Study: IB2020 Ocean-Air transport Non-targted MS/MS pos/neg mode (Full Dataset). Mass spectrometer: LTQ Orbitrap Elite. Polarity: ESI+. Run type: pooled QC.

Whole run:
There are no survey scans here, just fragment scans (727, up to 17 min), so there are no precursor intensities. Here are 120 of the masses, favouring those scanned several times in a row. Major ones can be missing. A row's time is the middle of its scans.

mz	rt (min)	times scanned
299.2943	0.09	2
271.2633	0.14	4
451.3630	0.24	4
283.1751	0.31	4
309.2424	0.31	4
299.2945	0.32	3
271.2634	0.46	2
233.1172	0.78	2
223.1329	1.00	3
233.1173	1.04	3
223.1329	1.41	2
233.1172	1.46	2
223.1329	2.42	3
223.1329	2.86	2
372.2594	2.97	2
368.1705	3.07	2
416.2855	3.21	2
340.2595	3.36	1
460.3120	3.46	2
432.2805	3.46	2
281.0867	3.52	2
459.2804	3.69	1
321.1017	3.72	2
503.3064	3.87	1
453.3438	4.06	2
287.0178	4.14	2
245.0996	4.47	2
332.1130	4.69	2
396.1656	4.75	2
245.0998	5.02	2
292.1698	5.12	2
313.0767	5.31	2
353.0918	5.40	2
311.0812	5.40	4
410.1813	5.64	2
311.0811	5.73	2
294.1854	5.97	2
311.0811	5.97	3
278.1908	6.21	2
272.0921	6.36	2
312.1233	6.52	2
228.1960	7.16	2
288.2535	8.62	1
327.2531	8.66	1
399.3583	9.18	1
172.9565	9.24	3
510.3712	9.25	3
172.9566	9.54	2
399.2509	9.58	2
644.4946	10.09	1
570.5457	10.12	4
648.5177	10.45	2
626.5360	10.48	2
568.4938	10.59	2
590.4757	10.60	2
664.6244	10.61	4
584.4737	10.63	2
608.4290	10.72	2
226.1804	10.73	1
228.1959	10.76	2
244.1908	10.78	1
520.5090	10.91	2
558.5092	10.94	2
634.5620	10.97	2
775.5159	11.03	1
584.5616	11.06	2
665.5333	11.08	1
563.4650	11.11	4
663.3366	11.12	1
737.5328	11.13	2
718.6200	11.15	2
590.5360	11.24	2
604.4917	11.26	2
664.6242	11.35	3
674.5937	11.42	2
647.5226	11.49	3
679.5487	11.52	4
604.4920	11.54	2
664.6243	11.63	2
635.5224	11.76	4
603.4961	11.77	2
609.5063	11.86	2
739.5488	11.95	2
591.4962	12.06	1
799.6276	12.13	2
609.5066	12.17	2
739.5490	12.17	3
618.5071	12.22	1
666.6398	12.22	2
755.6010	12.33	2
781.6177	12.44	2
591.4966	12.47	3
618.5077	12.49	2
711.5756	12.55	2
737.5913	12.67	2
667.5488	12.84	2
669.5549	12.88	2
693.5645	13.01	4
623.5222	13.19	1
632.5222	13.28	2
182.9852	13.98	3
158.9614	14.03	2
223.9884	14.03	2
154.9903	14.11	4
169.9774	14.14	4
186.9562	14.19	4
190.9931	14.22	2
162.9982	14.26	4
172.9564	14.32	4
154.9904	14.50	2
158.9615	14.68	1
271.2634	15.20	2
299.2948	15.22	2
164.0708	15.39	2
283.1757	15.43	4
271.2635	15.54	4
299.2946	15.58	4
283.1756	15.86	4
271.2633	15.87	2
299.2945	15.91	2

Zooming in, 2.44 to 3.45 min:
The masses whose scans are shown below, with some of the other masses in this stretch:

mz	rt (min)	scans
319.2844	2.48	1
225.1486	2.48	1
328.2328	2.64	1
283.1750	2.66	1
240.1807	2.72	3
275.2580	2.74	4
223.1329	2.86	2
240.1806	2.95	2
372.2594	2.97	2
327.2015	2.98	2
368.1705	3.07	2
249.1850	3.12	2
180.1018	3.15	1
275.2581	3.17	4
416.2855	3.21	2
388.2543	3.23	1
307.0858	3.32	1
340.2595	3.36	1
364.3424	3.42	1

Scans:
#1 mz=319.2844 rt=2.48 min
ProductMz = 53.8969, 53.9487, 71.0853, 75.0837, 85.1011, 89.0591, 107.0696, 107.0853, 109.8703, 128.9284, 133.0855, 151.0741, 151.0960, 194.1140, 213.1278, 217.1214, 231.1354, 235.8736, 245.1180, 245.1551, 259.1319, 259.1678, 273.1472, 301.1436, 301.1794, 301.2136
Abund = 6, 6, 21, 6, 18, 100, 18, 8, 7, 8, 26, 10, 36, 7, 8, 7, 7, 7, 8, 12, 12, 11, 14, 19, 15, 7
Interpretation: [M+H]+ of C18H38O4; probably Triethylene Glycol Monododecyl Ether, CCCCCCCCCCCCOCCOCCOCCO or a near isomer. Estimated probability 0.71.
Possible structures for C18H38O4 [M+H]+ (probability): Triethylene Glycol Monododecyl Ether, CCCCCCCCCCCCOCCOCCOCCO 0.29 | other 0.71
Peaks: 71.0853: C5H11+ | 85.1011: C6H13+ | 107.0696: C4H11O3+ | 107.0853: C8H11+ | 151.0960: C6H15O4+

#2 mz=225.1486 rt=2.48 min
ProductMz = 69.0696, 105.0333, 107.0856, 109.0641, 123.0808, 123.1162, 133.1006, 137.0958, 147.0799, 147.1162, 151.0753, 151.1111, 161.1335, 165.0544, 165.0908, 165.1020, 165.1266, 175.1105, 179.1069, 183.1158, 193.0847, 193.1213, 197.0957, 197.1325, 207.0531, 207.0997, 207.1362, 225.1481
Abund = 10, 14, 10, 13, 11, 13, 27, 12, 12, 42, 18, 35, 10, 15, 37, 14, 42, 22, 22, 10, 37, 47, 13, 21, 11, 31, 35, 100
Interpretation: Likely formula C13H20O3 ([M+H]+, ion C13H21O3+). Estimated probability 0.78.
Possible structures for C13H20O3 [M+H]+ (probability): Methyl jasmonate, CCC=CCC1C(=O)CCC1CC(=O)OC 0.18 | other 0.82
Peaks: 69.0696: C5H9+ | 105.0333: C7H5O+ | 107.0856: C8H11+ | 109.0641: C7H9O+ | 123.0808: C8H11O+ | 123.1162: C9H15+ | 133.1006: C10H13+ (C3H8O3 lost) | 137.0958: C9H13O+ (C4H8O2 lost) | 147.0799: C10H11O+ | 147.1162: C11H15+ (C2H6O3 lost) | 151.0753: C9H11O2+ (C4H10O lost) | 151.1111: C10H15O+ (C3H6O2 lost) | 165.0908: C10H13O2+ (C3H8O lost) | 165.1266: C11H17O+ (C2H4O2 lost) | 175.1105: C12H15O+ | 193.1213: C12H17O2+ (CH4O lost) | 207.1362: C13H19O2+ (H2O lost) | 225.1481: C13H21O3+ (precursor)

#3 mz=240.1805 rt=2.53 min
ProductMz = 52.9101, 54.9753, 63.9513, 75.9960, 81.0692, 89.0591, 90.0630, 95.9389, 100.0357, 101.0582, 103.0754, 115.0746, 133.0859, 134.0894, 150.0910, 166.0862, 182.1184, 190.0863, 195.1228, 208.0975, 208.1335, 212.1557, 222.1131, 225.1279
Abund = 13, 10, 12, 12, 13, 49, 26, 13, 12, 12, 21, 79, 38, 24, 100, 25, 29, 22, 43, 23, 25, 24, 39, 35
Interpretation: Ion formula probably C10H26NO5+. The call may need more than this one scan.

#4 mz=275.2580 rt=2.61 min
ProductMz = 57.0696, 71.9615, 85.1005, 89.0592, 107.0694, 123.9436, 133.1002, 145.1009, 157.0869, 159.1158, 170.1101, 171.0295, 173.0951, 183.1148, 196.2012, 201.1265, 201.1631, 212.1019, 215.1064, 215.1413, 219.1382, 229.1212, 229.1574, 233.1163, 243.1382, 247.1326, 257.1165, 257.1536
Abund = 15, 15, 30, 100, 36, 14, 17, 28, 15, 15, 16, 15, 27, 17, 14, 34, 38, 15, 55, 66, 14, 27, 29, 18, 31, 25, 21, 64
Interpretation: Ion formula probably C16H35O3+. The call may need more than this one scan.

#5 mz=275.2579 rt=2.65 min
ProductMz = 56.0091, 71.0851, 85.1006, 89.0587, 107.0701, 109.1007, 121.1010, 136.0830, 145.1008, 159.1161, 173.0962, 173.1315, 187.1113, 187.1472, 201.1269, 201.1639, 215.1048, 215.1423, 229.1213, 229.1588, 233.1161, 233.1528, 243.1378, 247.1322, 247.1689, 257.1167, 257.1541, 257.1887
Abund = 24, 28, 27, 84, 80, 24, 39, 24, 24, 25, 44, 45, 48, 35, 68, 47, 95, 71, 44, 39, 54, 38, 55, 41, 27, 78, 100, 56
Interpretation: Small ions: 107.0701 C4H11O3+, 85.1006 C6H13+, 71.0851 C5H11+.

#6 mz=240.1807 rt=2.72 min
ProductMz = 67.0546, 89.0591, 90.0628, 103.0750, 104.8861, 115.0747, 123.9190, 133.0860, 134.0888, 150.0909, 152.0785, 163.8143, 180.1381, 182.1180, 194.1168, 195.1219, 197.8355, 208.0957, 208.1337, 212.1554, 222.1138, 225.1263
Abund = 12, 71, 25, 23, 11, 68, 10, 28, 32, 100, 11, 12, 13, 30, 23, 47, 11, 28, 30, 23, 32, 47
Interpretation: Ion formula probably C10H26NO5+. This ion alone may not settle the call.

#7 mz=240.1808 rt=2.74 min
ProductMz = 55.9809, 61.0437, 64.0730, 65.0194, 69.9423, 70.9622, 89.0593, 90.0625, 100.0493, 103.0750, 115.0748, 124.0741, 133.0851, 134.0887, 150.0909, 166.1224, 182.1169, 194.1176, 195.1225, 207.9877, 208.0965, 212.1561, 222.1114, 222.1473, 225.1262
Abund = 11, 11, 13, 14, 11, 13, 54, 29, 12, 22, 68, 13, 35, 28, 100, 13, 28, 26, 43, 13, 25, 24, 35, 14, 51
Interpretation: Ion formula probably C10H26NO5+. This ion alone may not settle the call.

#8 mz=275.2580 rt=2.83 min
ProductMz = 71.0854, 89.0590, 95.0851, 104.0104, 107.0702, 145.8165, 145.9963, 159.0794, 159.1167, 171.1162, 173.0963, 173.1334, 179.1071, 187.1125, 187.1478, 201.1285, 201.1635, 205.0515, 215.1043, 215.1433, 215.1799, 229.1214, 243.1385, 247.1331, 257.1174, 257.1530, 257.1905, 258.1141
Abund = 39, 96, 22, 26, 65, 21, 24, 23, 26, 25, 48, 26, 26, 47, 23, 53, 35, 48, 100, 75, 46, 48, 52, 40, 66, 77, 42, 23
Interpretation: Ion formula probably C16H35O3+. The call may need more than this one scan.

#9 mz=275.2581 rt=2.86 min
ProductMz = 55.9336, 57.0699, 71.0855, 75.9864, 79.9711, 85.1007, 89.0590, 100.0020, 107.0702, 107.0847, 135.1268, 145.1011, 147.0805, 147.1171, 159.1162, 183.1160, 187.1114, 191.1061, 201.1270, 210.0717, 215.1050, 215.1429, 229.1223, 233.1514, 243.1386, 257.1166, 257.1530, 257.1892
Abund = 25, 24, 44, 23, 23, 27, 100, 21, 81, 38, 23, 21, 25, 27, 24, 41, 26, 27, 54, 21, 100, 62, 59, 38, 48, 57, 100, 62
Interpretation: Ion formula probably C16H35O3+.

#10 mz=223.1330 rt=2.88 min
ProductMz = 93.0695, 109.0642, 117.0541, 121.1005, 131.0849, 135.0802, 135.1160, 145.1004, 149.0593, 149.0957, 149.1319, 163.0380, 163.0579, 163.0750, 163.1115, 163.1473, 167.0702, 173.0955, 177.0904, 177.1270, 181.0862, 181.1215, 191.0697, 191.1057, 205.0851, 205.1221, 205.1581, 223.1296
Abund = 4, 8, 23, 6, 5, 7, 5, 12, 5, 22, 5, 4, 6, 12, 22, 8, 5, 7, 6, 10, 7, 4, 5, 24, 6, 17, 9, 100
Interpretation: Mass differences fit H2O to 205.1221, CH4O to 191.1057, CH2O2 to 177.1270, C2H4O2 to 163.1115. Small ions: 163.1473 C12H19+, 149.1319 C11H17+, 149.0957 C10H13O+, 145.1004 C11H13+, 135.1160 C10H15+, 135.0802 C9H11O+, 131.0849 C10H11+, 121.1005 C9H13+, 117.0541 C5H9O3+, 109.0642 C7H9O+, 93.0695 C7H9+.

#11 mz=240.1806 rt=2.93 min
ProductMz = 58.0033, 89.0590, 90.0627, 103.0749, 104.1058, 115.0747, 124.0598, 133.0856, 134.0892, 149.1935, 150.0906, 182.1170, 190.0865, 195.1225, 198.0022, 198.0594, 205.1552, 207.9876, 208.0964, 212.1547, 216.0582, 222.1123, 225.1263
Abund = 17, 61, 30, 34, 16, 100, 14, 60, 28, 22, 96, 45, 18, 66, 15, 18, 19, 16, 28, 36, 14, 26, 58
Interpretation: Ion formula probably C10H26NO5+. This ion alone may not settle the call.

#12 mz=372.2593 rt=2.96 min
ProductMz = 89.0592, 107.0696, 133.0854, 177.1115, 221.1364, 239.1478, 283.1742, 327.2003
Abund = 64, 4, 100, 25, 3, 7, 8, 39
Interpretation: Likely formula C16H34O8 ([M+NH4]+, ion C16H38NO8+). Estimated probability 0.95.
Possible structures for C16H34O8 [M+NH4]+ (probability): CCOCCOCCOCCOCCOCCOCCOCCO 0.20 | other 0.80
Peaks: 89.0592: C4H9O2+ | 133.0854: C6H13O3+ | 177.1115: C8H17O4+ | 239.1478: C10H23O6+ | 283.1742: C12H27O7+ (C4H11NO lost) | 327.2003: C14H31O8+ (C2H7N lost)

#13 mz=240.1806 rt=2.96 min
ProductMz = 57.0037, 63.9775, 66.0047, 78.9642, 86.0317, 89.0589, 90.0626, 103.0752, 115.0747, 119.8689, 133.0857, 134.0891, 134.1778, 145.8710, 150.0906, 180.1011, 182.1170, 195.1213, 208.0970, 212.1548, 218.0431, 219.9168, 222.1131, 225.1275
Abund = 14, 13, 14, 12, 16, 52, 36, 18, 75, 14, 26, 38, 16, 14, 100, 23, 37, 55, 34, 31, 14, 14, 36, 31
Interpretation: Ion formula probably C10H26NO5+. This ion alone may not settle the call.

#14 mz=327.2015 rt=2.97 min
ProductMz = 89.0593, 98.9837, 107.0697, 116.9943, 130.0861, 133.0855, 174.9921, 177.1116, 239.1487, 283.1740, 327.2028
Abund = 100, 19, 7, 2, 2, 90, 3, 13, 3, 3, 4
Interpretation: Ion formula C14H31O8+; adduct and structure open. Estimated probability 1.00.
Peaks: 89.0593: C4H9O2+ | 107.0697: C4H11O3+ | 133.0855: C6H13O3+ | 177.1116: C8H17O4+ | 327.2028: C14H31O8+ (precursor)

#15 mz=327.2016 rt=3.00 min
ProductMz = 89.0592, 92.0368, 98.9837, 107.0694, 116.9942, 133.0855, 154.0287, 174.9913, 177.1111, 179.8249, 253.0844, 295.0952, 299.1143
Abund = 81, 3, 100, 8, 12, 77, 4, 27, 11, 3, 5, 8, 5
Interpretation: Ion formula C14H31O8+; adduct and structure open. Estimated probability 1.00.
Peaks: 89.0592: C4H9O2+ | 107.0694: C4H11O3+ | 133.0855: C6H13O3+ | 177.1111: C8H17O4+

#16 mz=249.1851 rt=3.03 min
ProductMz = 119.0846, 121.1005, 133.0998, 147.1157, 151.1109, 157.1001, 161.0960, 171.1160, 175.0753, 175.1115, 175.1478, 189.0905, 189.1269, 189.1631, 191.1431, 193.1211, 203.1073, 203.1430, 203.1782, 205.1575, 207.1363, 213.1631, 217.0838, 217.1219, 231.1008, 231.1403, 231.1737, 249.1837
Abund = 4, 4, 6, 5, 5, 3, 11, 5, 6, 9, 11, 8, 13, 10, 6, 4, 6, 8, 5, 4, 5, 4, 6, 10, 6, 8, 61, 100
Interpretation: Likely formula C16H24O2 ([M+H]+, ion C16H25O2+). Estimated probability 0.81.
Possible structures for C16H24O2 [M+H]+ (probability): CC1=C2CC3CC(CO)C(C)C2(CC1=O)C3(C)C 0.05 | CCC12CCC3=C(C)C(=O)CCC3C1CCC2O 0.03 | C=C1CC2(C)CC3C(C(C)(C)O)CC(C)(C2=O)C13 0.03 | other 0.89
Peaks: 119.0846: C9H11+ | 121.1005: C9H13+ | 133.0998: C10H13+ | 147.1157: C11H15+ | 151.1109: C10H15O+ (C6H10O lost) | 161.0960: C11H13O+ (C5H12O lost) | 171.1160: C13H15+ | 175.1115: C12H15O+ (C4H10O lost) | 175.1478: C13H19+ (C3H6O2 lost) | 189.1269: C13H17O+ (C3H8O lost) | 189.1631: C14H21+ (C2H4O2 lost) | 191.1431: C13H19O+ (C3H6O lost) | 193.1211: C12H17O2+ (C4H8 lost) | 203.1430: C14H19O+ (C2H6O lost) | 203.1782: C15H23+ (CH2O2 lost) | 205.1575: C14H21O+ (C2H4O lost) | 207.1363: C13H19O2+ (C3H6 lost) | 213.1631: C16H21+ (2 H2O lost) | 231.1737: C16H23O+ (H2O lost) | 249.1837: C16H25O2+ (precursor)

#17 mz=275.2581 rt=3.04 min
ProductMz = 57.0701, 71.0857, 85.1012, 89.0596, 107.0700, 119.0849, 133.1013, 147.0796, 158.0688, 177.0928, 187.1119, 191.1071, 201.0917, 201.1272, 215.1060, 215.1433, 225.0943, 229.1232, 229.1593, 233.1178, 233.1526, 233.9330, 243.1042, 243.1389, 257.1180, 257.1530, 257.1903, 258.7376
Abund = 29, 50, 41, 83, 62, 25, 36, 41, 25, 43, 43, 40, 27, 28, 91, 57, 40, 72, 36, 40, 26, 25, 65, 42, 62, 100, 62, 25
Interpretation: Ion formula probably C16H35O3+. The call may need more than this one scan.

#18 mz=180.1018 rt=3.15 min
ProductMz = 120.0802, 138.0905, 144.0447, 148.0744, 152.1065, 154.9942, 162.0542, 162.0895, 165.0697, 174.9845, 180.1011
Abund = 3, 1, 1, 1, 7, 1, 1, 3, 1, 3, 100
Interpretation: Likely formula C10H13NO2 ([M+H]+, ion C10H14NO2+). Estimated probability 0.96.
Possible structures for C10H13NO2 [M+H]+ (probability): fusaric acid, CCCCc1ccc(C(=O)O)nc1 0.15 | 4a-methyl-3,4,6,7-tetrahydro-1H-quinoline-2,5-dione, CC12CCC(=O)NC1=CCCC2=O 0.03 | other 0.82
Peaks: 120.0802: C8H10N+ (C2H4O2 lost) | 138.0905: C8H12NO+ (C2H2O lost) | 148.0744: C9H10NO+ (CH4O lost) | 152.1065: C9H14NO+ (CO lost) | 180.1011: C10H14NO2+ (precursor)

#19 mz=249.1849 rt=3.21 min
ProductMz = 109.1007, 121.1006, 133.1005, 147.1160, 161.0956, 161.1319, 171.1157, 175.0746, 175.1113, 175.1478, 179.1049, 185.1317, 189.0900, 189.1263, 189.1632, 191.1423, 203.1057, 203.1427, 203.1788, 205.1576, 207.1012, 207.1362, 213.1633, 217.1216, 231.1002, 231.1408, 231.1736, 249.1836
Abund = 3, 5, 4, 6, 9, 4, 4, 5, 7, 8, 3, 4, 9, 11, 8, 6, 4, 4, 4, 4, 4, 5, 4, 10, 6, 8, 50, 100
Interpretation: Likely formula C16H24O2 ([M+H]+, ion C16H25O2+). Estimated probability 0.81.
Possible structures for C16H24O2 [M+H]+ (probability): CC1=C2CC3CC(CO)C(C)C2(CC1=O)C3(C)C 0.05 | CCC12CCC3=C(C)C(=O)CCC3C1CCC2O 0.03 | C=C1CC2(C)CC3C(C(C)(C)O)CC(C)(C2=O)C13 0.03 | other 0.89
Peaks: 109.1007: C8H13+ | 121.1006: C9H13+ | 133.1005: C10H13+ | 147.1160: C11H15+ | 161.0956: C11H13O+ (C5H12O lost) | 161.1319: C12H17+ (C4H8O2 lost) | 171.1157: C13H15+ | 175.1113: C12H15O+ (C4H10O lost) | 175.1478: C13H19+ (C3H6O2 lost) | 179.1049: C11H15O2+ (C5H10 lost) | 185.1317: C14H17+ | 189.1263: C13H17O+ (C3H8O lost) | 189.1632: C14H21+ (C2H4O2 lost) | 191.1423: C13H19O+ (C3H6O lost) | 203.1427: C14H19O+ (C2H6O lost) | 203.1788: C15H23+ (CH2O2 lost) | 205.1576: C14H21O+ (C2H4O lost) | 207.1362: C13H19O2+ (C3H6 lost) | 213.1633: C16H21+ (2 H2O lost) | 231.1736: C16H23O+ (H2O lost) | 249.1836: C16H25O2+ (precursor)

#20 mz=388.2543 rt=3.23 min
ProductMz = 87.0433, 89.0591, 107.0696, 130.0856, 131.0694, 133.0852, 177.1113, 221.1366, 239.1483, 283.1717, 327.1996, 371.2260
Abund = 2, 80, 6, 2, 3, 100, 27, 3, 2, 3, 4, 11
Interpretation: [M+NH4]+ of C16H34O9: Octaethylene glycol, OCCOCCOCCOCCOCCOCCOCCOCCO. Estimated probability 0.90. Likely class: Organooxygen compounds.
Possible structures for C16H34O9 [M+NH4]+ (probability): Octaethylene glycol, OCCOCCOCCOCCOCCOCCOCCOCCO 0.90 | other 0.10
Peaks: 89.0591: C4H9O2+ from *CCOCCO | 107.0696: C4H11O3+ from *OCCOCCO | 133.0852: C6H13O3+ from *CCOCCOCCO | 177.1113: C8H17O4+ from *CCOCCOCCOCCO | 371.2260: C16H35O9+ (NH3 lost)

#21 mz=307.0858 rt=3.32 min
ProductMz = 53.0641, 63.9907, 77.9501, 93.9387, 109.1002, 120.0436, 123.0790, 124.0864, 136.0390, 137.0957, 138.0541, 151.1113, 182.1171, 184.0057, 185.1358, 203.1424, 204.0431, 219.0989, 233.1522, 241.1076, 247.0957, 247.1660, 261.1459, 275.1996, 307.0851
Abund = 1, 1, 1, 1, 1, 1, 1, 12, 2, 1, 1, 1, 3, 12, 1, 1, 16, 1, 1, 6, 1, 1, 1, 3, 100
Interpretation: Tentatively Cc1cc(C)nc(NS(=O)(=O)c2ccc(NC=O)cc2)n1 (C13H14N4O3S, [M+H]+). Estimated probability 0.69.
Possible structures for C13H14N4O3S [M+H]+ (probability): Cc1cc(C)nc(NS(=O)(=O)c2ccc(NC=O)cc2)n1 0.69 | other 0.31
Peaks: 120.0436: C7H6NO+ | 124.0864: C6H10N3+ | 136.0390: C7H6NO2+ | 138.0541: C7H8NO2+ | 151.1113: C10H15O+ | 184.0057: C7H6NO3S+ | 204.0431: C6H10N3O3S+ | 241.1076: C13H13N4O+ (H2O2S lost) | 307.0851: C13H15N4O3S+ (precursor)

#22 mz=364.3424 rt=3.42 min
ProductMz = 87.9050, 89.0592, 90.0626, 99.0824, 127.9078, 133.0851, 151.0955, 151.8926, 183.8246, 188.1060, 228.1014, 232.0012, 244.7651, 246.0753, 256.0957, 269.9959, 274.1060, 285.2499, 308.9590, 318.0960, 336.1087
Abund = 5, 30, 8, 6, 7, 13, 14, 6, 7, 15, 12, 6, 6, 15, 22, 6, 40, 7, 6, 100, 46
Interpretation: Ion formula probably C20H46NO4+. The call may need more than this one scan. Much of the strong signal is not assigned to this ion.

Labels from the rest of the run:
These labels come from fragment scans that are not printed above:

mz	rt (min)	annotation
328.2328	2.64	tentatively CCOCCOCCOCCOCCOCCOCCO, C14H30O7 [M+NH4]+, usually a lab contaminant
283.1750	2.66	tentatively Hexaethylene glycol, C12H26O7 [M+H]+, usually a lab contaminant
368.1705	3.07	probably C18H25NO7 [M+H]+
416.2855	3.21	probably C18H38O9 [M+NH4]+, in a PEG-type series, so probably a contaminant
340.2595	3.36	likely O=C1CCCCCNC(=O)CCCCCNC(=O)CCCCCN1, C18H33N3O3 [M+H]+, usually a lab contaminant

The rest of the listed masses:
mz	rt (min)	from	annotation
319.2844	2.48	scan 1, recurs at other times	likely Triethylene Glycol Monododecyl Ether or an isomer, C18H38O4 [M+H]+, usually a lab contaminant (perhaps background, or a peak's tail)
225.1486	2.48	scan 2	probably C13H20O3 [M+H]+
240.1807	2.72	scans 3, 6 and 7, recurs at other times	tentatively C10H26NO5+ (perhaps background, or a peak's tail)
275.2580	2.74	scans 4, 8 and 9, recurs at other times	tentatively C16H35O3+ (perhaps background, or a peak's tail)
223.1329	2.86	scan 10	unlabelled
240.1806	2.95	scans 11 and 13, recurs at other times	tentatively C10H26NO5+ (perhaps background, or a peak's tail)
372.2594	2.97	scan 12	probably C16H34O8 [M+NH4]+, in a PEG-type series, so probably a contaminant
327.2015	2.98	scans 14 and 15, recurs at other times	C14H31O8+ (perhaps background, or a peak's tail)
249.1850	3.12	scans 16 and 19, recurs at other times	probably C16H24O2 [M+H]+ (perhaps background, or a peak's tail)
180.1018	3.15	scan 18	probably C10H13NO2 [M+H]+
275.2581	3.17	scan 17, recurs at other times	tentatively C16H35O3+ (perhaps background, or a peak's tail)
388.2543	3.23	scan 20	Octaethylene glycol, C16H34O9 [M+NH4]+, usually a lab contaminant
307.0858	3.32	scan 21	tentatively Cc1cc(C)nc(NS(=O)(=O)c2ccc(NC=O)cc2)n1, C13H14N4O3S [M+H]+
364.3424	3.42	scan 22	tentatively C20H46NO4+ (the spectrum may be mixed)